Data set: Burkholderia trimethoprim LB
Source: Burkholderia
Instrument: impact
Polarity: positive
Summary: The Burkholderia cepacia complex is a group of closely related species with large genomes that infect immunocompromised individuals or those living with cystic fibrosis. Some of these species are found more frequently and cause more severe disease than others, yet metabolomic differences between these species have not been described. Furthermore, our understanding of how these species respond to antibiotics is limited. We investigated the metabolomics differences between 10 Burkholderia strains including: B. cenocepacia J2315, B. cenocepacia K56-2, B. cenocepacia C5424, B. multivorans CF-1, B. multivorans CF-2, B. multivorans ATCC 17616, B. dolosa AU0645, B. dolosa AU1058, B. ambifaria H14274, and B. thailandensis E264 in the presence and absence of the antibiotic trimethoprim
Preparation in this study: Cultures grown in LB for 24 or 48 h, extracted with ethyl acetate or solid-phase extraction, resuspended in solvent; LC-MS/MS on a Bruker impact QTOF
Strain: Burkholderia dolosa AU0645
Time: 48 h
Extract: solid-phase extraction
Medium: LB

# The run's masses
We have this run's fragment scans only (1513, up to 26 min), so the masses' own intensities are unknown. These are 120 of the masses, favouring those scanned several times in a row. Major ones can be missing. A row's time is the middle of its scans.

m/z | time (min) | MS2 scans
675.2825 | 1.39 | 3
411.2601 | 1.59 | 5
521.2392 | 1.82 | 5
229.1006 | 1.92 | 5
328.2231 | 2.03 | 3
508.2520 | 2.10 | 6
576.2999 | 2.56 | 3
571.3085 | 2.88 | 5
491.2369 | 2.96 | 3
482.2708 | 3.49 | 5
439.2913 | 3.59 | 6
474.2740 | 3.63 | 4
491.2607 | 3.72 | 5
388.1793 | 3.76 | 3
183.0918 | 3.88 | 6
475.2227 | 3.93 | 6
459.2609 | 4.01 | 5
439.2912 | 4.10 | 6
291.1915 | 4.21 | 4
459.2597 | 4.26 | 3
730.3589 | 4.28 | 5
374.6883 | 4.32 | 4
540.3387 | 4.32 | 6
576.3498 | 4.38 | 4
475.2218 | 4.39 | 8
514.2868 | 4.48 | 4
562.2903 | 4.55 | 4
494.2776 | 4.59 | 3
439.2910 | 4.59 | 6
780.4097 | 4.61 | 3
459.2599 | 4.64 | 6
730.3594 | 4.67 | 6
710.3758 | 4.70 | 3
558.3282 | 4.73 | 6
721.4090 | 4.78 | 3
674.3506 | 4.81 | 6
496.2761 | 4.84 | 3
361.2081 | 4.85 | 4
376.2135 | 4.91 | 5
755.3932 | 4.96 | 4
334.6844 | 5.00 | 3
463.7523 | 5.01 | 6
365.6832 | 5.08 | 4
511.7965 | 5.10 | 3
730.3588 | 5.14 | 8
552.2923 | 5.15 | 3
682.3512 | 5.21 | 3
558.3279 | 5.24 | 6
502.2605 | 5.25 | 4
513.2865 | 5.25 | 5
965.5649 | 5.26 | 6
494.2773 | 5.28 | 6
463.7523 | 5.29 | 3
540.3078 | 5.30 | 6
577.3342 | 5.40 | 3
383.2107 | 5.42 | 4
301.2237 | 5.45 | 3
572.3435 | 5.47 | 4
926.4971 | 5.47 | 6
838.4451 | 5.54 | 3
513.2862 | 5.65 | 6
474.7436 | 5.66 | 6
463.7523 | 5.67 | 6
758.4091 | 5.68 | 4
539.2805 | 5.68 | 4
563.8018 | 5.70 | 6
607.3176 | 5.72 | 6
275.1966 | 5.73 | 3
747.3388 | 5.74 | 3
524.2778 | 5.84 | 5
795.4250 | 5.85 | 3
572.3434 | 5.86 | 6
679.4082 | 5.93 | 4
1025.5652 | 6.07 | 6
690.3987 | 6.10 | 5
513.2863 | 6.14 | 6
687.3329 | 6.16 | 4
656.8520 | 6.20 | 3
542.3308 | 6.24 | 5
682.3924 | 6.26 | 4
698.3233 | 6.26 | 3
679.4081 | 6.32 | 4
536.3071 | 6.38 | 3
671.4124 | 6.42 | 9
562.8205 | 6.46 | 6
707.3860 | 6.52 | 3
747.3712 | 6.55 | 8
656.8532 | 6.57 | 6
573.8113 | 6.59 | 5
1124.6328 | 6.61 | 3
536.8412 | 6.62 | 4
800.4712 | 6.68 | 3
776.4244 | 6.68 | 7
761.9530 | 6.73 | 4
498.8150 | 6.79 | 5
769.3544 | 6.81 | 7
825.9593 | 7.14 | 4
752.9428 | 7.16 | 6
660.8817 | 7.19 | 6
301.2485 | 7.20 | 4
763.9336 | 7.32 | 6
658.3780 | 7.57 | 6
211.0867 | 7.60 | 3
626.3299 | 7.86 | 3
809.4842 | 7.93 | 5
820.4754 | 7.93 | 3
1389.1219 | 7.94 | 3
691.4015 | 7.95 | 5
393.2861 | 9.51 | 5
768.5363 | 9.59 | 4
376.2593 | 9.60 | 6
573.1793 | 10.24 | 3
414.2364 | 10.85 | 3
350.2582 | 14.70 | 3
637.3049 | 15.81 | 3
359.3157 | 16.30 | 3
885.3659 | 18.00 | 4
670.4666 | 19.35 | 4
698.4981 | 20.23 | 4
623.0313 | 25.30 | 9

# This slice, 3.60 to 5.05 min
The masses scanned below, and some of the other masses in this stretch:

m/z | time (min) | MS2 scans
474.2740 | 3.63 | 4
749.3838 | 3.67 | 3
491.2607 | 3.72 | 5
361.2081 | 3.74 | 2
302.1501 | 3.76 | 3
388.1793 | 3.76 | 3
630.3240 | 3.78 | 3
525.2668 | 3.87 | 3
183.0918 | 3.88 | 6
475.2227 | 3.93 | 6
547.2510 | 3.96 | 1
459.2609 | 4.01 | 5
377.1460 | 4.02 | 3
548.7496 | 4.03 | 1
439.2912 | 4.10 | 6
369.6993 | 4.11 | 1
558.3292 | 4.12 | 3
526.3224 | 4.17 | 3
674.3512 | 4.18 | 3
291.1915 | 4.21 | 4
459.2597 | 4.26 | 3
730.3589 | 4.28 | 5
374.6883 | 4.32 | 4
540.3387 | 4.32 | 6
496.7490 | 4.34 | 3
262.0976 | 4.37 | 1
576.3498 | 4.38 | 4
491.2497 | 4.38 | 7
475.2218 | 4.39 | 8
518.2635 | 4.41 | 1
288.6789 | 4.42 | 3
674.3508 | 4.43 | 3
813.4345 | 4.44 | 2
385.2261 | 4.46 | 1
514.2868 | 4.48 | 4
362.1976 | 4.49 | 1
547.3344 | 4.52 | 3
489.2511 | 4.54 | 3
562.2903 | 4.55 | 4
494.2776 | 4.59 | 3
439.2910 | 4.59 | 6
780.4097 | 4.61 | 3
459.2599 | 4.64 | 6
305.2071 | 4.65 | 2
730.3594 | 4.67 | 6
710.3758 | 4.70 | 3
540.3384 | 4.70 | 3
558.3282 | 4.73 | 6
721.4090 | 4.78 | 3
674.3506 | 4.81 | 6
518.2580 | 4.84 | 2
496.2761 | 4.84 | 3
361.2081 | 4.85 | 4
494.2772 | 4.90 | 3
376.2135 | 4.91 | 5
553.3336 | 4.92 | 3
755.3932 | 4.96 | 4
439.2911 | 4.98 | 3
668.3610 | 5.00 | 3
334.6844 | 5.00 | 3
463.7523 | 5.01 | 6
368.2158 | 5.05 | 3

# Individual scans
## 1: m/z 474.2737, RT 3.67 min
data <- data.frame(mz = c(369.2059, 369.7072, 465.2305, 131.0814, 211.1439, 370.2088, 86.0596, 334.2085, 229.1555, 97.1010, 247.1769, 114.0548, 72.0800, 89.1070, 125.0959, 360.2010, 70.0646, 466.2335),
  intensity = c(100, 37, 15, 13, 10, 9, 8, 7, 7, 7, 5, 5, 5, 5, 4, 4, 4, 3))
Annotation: Small ions: 131.0814 C5H11N2O2+, 114.0548 C5H8NO2+, 97.1010 C7H13+, 86.0596 C4H8NO+.

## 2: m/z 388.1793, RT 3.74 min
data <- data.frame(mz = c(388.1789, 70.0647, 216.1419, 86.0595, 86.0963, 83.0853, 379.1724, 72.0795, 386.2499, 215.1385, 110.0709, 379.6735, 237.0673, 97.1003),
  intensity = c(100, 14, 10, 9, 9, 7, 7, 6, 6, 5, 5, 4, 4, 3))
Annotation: Small ions: 110.0709 C5H8N3+, 86.0963 C5H12N+, 86.0595 C4H8NO+, 83.0853 C6H11+, 70.0647 C4H8N+. Candidate ion formulas, none certain: C18H30NO6S+ 0.13.

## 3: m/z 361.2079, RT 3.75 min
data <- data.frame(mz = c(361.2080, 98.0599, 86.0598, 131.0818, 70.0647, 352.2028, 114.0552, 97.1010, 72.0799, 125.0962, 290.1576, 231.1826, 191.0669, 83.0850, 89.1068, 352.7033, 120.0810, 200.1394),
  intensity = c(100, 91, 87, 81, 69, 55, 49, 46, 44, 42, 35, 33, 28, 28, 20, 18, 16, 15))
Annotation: Tentative composition C15H29N4O6+. This spectrum alone may not be enough to confirm it. (p = 0.58)

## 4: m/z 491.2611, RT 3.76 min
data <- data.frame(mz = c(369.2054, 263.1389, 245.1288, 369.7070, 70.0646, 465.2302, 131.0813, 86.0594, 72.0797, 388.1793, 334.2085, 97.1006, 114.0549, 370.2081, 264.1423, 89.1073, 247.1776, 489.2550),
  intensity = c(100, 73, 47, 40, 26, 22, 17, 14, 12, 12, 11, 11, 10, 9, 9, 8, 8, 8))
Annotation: Small ions: 131.0813 C5H11N2O2+, 114.0549 C5H8NO2+, 97.1006 C7H13+, 86.0594 C4H8NO+, 70.0646 C4H8N+.

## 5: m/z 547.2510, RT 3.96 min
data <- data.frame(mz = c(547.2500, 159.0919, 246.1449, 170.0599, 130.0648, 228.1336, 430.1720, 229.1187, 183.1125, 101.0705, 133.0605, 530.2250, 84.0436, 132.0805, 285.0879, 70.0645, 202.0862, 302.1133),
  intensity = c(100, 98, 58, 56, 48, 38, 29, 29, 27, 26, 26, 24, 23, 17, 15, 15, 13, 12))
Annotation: Assigned ions: 246.1449 C10H20N3O4+, 170.0599 C11H8NO+, 159.0919 C10H11N2+. Ion C25H35N6O8+, likely [M+H]+ of C25H34N6O8; structure open. (p = 0.99).
Structure candidates for C25H34N6O8 [M+H]+, most likely first:
  CC(C)C(NC(=O)C(CCC(N)=O)NC(=O)C(CC(=O)O)NC(=O)C(N)Cc1c[nH]c2ccccc12)C(=O)O (in silico), p=22%
  other, p=78%

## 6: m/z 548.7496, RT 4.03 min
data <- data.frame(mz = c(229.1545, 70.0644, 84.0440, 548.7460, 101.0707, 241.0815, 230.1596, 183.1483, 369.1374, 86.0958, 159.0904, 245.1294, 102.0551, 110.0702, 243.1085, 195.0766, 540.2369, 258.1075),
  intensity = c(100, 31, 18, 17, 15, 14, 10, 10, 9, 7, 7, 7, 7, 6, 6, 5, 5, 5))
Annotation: Small ions: 102.0551 C4H8NO2+, 101.0707 C4H9N2O+, 86.0958 C5H12N+, 84.0440 C4H6NO+.

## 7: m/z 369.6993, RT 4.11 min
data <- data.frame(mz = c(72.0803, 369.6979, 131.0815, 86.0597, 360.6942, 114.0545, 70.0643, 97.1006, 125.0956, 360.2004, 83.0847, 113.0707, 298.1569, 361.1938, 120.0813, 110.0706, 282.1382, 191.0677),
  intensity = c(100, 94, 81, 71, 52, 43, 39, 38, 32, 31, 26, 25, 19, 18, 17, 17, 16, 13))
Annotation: Small ions: 131.0815 C5H11N2O2+, 114.0545 C5H8NO2+, 97.1006 C7H13+, 86.0597 C4H8NO+, 72.0803 C4H10N+.

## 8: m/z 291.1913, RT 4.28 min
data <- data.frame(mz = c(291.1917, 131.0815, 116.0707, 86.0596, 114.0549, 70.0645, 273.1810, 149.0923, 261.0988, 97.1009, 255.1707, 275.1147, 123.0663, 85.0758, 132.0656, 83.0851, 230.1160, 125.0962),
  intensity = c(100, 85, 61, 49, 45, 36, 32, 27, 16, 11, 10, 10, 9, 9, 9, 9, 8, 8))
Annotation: Assigned ions: 131.0815 C5H11N2O2+, 116.0707 C5H10NO2+. Ion C13H27N2O5+, likely [M+H]+ of C13H26N2O5; structure open. (p = 0.96). Likely class: Carboxylic acids and derivatives.
Structure candidates for C13H26N2O5 [M+H]+, most likely first:
  CCCCCC(O)CC(=O)N(O)CCCC(N)C(=O)O (in silico), p=16%
  other, p=84%

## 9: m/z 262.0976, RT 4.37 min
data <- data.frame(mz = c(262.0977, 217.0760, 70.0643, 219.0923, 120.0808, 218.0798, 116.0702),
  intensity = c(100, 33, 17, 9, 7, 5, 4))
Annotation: Peaks explained: 219.0923 C15H11N2+, 217.0760 C15H9N2+. Ion C16H12N3O+, likely [M+H]+ of C16H11N3O; structure open. (p = 0.91).
Structure candidates for C16H11N3O [M+H]+, most likely first:
  10H-indolo[3,2-b]quinoline-11-carboxamide, NC(=O)c1c2ccccc2nc2c1[nH]c1ccccc12, p=50%
  O=C1NCc2c1c1c3ccccc3[nH]c1c1[nH]ccc21, p=4%
  2-indolo[1,2-b]indazol-11-ylideneacetamide, NC(=O)C=c1c2ccccc2n2nc3ccccc3c12, p=3%
  other, p=43%

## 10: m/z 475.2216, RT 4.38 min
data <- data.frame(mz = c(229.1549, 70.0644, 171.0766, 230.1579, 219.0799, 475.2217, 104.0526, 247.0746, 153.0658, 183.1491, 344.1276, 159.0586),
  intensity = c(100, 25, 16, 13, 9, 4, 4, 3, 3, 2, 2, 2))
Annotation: Assigned ions: 229.1549 C11H21N2O3+, 70.0644 C4H8N+. The ion is C20H35N4O7S+. (p = 1.00)

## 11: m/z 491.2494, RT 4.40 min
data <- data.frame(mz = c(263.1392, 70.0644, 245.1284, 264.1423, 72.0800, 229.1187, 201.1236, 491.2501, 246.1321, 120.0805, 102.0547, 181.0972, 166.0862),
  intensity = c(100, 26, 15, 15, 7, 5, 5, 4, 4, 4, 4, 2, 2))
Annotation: Fragment formulas: 263.1392 C14H19N2O3+, 245.1284 C14H17N2O2+, 72.0800 C4H10N+, 70.0644 C4H8N+. The ion is C24H35N4O7+. (p = 1.00)

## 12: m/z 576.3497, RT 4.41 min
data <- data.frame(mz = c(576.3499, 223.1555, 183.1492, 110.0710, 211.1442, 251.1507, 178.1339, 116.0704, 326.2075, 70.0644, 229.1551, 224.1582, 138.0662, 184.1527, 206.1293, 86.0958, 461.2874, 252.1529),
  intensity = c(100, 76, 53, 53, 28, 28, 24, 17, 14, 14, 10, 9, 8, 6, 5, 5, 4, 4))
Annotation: Assigned product ions: 223.1555 C11H19N4O+, 183.1492 C10H19N2O+, 110.0710 C5H8N3+. Ion C28H46N7O6+, likely [M+H]+ of C28H45N7O6; structure open. (p = 0.99) Likely class: Polypeptides.

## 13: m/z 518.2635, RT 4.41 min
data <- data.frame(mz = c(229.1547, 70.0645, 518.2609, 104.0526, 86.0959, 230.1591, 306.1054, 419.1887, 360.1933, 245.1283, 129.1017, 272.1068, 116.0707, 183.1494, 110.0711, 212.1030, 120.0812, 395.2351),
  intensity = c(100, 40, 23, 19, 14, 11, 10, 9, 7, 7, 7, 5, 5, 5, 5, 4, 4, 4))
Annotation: Ion C22H40N5O7S+, likely [M+H]+ of C22H39N5O7S; structure open. (p = 0.96)

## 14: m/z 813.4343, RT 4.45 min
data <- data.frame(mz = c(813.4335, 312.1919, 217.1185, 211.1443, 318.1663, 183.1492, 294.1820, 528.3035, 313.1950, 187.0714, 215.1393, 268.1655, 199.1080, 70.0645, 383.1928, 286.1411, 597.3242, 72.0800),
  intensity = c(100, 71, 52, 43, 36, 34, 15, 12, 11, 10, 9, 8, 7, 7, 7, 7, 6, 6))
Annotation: Assigned ions: 294.1820 C15H24N3O3+, 217.1185 C9H17N2O4+, 215.1393 C10H19N2O3+, 211.1443 C11H19N2O2+, 187.0714 C7H11N2O4+, 183.1492 C10H19N2O+. Ion C36H61N8O13+, likely [M+H]+ of C36H60N8O13; structure open. (p = 0.93)

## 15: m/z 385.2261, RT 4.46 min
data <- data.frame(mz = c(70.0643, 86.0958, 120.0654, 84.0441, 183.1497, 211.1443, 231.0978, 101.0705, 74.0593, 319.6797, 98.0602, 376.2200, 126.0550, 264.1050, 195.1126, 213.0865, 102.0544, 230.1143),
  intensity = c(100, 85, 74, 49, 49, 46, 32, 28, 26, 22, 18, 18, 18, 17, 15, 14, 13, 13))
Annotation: Small ions: 126.0550 C6H8NO2+, 101.0705 C4H9N2O+, 98.0602 C5H8NO+, 86.0958 C5H12N+, 84.0441 C4H6NO+.

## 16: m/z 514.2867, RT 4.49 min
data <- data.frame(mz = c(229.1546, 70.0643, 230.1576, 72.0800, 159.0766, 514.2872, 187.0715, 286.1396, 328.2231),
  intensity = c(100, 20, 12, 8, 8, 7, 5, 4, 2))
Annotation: Assigned ions: 286.1396 C12H20N3O5+, 229.1546 C11H21N2O3+, 187.0715 C7H11N2O4+, 159.0766 C6H11N2O3+, 72.0800 C4H10N+, 70.0643 C4H8N+. Ion C23H40N5O8+, likely [M+H]+ of C23H39N5O8; structure open. (p = 0.97)

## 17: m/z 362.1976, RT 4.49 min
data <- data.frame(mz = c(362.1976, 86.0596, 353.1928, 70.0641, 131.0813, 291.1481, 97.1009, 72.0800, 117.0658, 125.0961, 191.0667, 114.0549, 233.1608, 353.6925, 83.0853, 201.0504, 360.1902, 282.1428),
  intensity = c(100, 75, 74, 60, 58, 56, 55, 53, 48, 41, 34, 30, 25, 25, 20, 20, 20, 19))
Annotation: Small ions: 131.0813 C5H11N2O2+, 125.0961 C8H13O+, 117.0658 C4H9N2O2+, 97.1009 C7H13+, 86.0596 C4H8NO+.

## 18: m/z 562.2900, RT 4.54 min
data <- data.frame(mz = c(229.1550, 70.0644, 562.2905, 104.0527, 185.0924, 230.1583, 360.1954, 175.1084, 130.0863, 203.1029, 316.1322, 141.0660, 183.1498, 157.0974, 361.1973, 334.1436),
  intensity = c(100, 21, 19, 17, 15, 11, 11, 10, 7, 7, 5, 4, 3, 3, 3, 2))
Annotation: Fragment formulas: 229.1550 C11H21N2O3+, 104.0527 C4H10NS+, 70.0644 C4H8N+. Ion C24H44N5O8S+, likely [M+H]+ of C24H43N5O8S; structure open. (p = 0.94).
Structure candidates for C24H43N5O8S [M+H]+, most likely first:
  CSCCC(NC(=O)C(NC(=O)C(N)C(C)O)C(C)O)C(=O)N1CCCC1C(=O)NC(CC(C)C)C(=O)O (in silico), p=7%
  CCC(C)C(NC(=O)C1CCCN1C(=O)C(CCSC)NC(=O)C(NC(=O)C(N)C(C)O)C(C)O)C(=O)O (in silico), p=5%
  other, p=88%

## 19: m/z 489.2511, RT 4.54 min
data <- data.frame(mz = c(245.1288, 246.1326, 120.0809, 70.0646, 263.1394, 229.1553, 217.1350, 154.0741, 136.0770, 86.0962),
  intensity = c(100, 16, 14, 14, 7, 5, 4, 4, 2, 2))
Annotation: Assigned ions: 263.1394 C14H19N2O3+, 245.1288 C14H17N2O2+, 70.0646 C4H8N+. The ion is C28H33N4O4+. (p = 1.00) Likely class: Carboxylic acids and derivatives.

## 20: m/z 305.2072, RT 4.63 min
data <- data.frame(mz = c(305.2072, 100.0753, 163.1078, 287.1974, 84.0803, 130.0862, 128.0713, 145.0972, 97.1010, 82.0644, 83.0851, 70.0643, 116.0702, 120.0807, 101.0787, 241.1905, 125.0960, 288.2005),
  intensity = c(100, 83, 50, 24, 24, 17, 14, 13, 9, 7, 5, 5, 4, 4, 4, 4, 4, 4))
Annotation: Fragments: 163.1078 C6H15N2O3+, 100.0753 C5H10NO+. Ion C14H29N2O5+, likely [M+H]+ of C14H28N2O5; structure open. (p = 0.99) Likely class: Carboxylic acids and derivatives.

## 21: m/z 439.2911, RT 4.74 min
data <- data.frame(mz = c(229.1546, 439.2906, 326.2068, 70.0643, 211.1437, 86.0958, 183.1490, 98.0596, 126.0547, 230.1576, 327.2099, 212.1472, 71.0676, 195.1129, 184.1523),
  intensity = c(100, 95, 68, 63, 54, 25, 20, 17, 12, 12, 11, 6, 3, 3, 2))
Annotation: Peaks explained: 326.2068 C16H28N3O4+, 229.1546 C11H21N2O3+, 211.1437 C11H19N2O2+, 183.1490 C10H19N2O+, 86.0958 C5H12N+, 70.0643 C4H8N+. Ion C22H39N4O5+, likely [M+H]+ of C22H38N4O5; structure open. (p = 0.99).
Structure candidates for C22H38N4O5 [M+H]+, most likely first:
  CC(C)CC(N)C(=O)N1CCCC1C(=O)N1CCCC1C(=O)NC(CC(C)C)C(=O)O, p=4%
  CCC(C)C(NC(=O)C1CCCN1C(=O)C1CCCN1C(=O)C(N)CC(C)C)C(=O)O (in silico), p=4%
  CCC(C)C(N)C(=O)N1CCCC1C(=O)N1CCCC1C(=O)NC(C(=O)O)C(C)CC (in silico), p=3%
  CCC(C)C(N)C(=O)N1CCCC1C(=O)N1CCCC1C(=O)NC(CC(C)C)C(=O)O (in silico), p=3%
  other, p=86%

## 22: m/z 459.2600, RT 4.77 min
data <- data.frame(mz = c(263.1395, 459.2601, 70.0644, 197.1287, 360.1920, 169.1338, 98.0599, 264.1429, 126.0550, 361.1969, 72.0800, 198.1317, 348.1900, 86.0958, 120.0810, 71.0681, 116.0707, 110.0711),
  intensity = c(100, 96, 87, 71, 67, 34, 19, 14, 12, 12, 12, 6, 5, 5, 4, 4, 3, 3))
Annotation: Ion C24H35N4O5+, likely [M+H]+ of C24H34N4O5; structure open. (p = 1.00).
Structure candidates for C24H34N4O5 [M+H]+, most likely first:
  CC(C)C(N)C(=O)N1CCCC1C(=O)N1CCCC1C(=O)NC(Cc1ccccc1)C(=O)O (in silico), p=22%
  other, p=78%

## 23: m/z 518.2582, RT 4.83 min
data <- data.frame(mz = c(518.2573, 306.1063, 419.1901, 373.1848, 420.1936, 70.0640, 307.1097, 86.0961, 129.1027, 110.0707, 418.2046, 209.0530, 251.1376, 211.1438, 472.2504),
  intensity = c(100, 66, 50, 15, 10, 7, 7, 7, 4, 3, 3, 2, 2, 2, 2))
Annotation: Assigned ions: 419.1901 C18H28N4NaO6+, 373.1848 C17H26N4NaO4+, 306.1063 C12H17N3NaO5+. Ion C23H37N5NaO7+, likely [M+Na]+ of C23H37N5O7; structure open. (p = 0.96). Likely class: Polypeptides.
Structure candidates for C23H37N5O7 [M+Na]+, most likely first:
  CCC(C)C(NC(=O)C1CCCN1C(=O)CNC(=O)C1CCC(=O)N1)C(=O)NC(C(=O)O)C(C)C (in silico), p=15%
  CC(C)CC(NC(=O)C1CCCN1C(=O)CNC(=O)C1CCC(=O)N1)C(=O)NC(C(=O)O)C(C)C (in silico), p=7%
  other, p=78%

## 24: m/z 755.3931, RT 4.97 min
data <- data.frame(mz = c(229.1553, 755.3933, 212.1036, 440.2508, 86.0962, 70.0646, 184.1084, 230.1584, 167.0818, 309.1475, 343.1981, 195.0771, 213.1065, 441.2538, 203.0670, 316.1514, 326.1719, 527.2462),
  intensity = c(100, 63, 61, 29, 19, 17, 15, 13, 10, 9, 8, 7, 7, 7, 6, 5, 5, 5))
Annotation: Fragment formulas: 440.2508 C20H34N5O6+, 229.1553 C11H21N2O3+, 212.1036 C9H14N3O3+, 86.0962 C5H12N+. Ion C33H55N8O12+, likely [M+H]+ of C33H54N8O12; structure open. (p = 0.96)

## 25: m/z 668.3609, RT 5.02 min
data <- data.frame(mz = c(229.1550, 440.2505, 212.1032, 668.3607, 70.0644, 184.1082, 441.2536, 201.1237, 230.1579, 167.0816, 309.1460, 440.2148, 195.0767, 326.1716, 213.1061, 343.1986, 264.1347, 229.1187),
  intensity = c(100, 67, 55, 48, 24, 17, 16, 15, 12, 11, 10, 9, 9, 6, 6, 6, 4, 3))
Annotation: Fragment formulas: 229.1550 C11H21N2O3+, 212.1032 C9H14N3O3+, 70.0644 C4H8N+. Ion C30H50N7O10+, likely [M+H]+ of C30H49N7O10; structure open. (p = 0.99) Likely class: Peptidomimetics.

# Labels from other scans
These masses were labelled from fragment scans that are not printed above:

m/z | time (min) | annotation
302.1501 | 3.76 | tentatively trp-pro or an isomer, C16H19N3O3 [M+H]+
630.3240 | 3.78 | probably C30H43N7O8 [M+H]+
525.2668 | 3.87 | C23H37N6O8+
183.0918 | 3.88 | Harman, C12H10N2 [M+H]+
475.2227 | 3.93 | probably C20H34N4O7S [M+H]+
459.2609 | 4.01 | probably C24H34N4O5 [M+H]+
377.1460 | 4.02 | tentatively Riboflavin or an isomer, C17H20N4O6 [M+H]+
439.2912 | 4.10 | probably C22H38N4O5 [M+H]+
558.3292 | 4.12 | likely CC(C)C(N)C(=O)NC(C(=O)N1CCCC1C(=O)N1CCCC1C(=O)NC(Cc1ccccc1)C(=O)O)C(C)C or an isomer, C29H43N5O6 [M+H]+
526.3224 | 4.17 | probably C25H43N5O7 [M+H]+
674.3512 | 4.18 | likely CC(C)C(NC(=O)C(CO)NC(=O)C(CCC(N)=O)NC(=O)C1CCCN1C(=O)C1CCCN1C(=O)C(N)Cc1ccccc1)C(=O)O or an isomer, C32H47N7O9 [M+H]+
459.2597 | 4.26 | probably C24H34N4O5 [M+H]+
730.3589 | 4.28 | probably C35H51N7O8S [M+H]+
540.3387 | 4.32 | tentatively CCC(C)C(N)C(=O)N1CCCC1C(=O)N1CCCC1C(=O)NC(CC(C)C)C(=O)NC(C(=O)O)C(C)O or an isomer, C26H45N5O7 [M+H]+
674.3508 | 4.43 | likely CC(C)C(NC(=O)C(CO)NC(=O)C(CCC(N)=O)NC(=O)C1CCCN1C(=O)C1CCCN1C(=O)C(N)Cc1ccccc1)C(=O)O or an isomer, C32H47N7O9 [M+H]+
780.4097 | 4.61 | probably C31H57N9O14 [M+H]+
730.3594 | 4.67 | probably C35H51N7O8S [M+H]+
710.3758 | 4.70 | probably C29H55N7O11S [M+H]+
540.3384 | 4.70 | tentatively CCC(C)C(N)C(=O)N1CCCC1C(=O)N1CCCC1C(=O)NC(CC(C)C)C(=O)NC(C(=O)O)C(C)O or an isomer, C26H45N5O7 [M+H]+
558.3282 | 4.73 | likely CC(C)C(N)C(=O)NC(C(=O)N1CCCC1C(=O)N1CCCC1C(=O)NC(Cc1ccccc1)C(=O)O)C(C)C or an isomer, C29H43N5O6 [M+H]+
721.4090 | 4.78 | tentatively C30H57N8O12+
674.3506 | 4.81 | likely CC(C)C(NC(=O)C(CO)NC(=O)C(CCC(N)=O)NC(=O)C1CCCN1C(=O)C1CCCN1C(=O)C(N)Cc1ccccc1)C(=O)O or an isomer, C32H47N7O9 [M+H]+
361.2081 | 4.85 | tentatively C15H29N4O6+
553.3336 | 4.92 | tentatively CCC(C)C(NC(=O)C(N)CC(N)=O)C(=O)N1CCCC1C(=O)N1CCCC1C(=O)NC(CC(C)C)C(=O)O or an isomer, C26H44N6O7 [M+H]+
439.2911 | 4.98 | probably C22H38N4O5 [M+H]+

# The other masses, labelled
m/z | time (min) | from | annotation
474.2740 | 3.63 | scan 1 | not assigned
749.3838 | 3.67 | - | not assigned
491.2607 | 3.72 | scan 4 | not assigned
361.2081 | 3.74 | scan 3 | tentatively C15H29N4O6+
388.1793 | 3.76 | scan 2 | not assigned
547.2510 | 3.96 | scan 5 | probably C25H34N6O8 [M+H]+
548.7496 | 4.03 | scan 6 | not assigned
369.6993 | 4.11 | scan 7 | not assigned
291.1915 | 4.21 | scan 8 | probably C13H26N2O5 [M+H]+
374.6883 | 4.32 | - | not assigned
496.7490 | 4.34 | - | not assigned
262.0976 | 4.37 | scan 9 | probably C16H11N3O [M+H]+
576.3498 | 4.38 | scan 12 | probably C28H45N7O6 [M+H]+
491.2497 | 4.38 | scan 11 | C24H35N4O7+
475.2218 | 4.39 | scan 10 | C20H35N4O7S+
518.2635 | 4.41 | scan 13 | probably C22H39N5O7S [M+H]+
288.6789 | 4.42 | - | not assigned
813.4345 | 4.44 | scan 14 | probably C36H60N8O13 [M+H]+
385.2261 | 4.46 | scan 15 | not assigned
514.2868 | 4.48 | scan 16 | probably C23H39N5O8 [M+H]+
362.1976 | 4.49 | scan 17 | not assigned
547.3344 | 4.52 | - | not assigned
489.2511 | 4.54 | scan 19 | C28H33N4O4+
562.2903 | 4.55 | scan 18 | probably C24H43N5O8S [M+H]+
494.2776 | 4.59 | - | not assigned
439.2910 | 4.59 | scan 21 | probably C22H38N4O5 [M+H]+
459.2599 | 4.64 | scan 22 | probably C24H34N4O5 [M+H]+
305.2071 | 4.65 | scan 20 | probably C14H28N2O5 [M+H]+
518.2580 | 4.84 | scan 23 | probably C23H37N5O7 [M+Na]+
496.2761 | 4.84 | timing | probably [M+H]+ of the molecule that gives 518.2580 (C23H37N5O7)
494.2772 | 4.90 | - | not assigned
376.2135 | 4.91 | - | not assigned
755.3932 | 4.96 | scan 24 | probably C33H54N8O12 [M+H]+
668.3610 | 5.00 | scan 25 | probably C30H49N7O10 [M+H]+
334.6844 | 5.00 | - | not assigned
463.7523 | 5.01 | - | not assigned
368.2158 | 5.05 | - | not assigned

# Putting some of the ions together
- At 4.84 min, 2 masses probably come from one molecule, C23H37N5O7: 518.2580 [M+Na]+ and 496.2761 [M+H]+.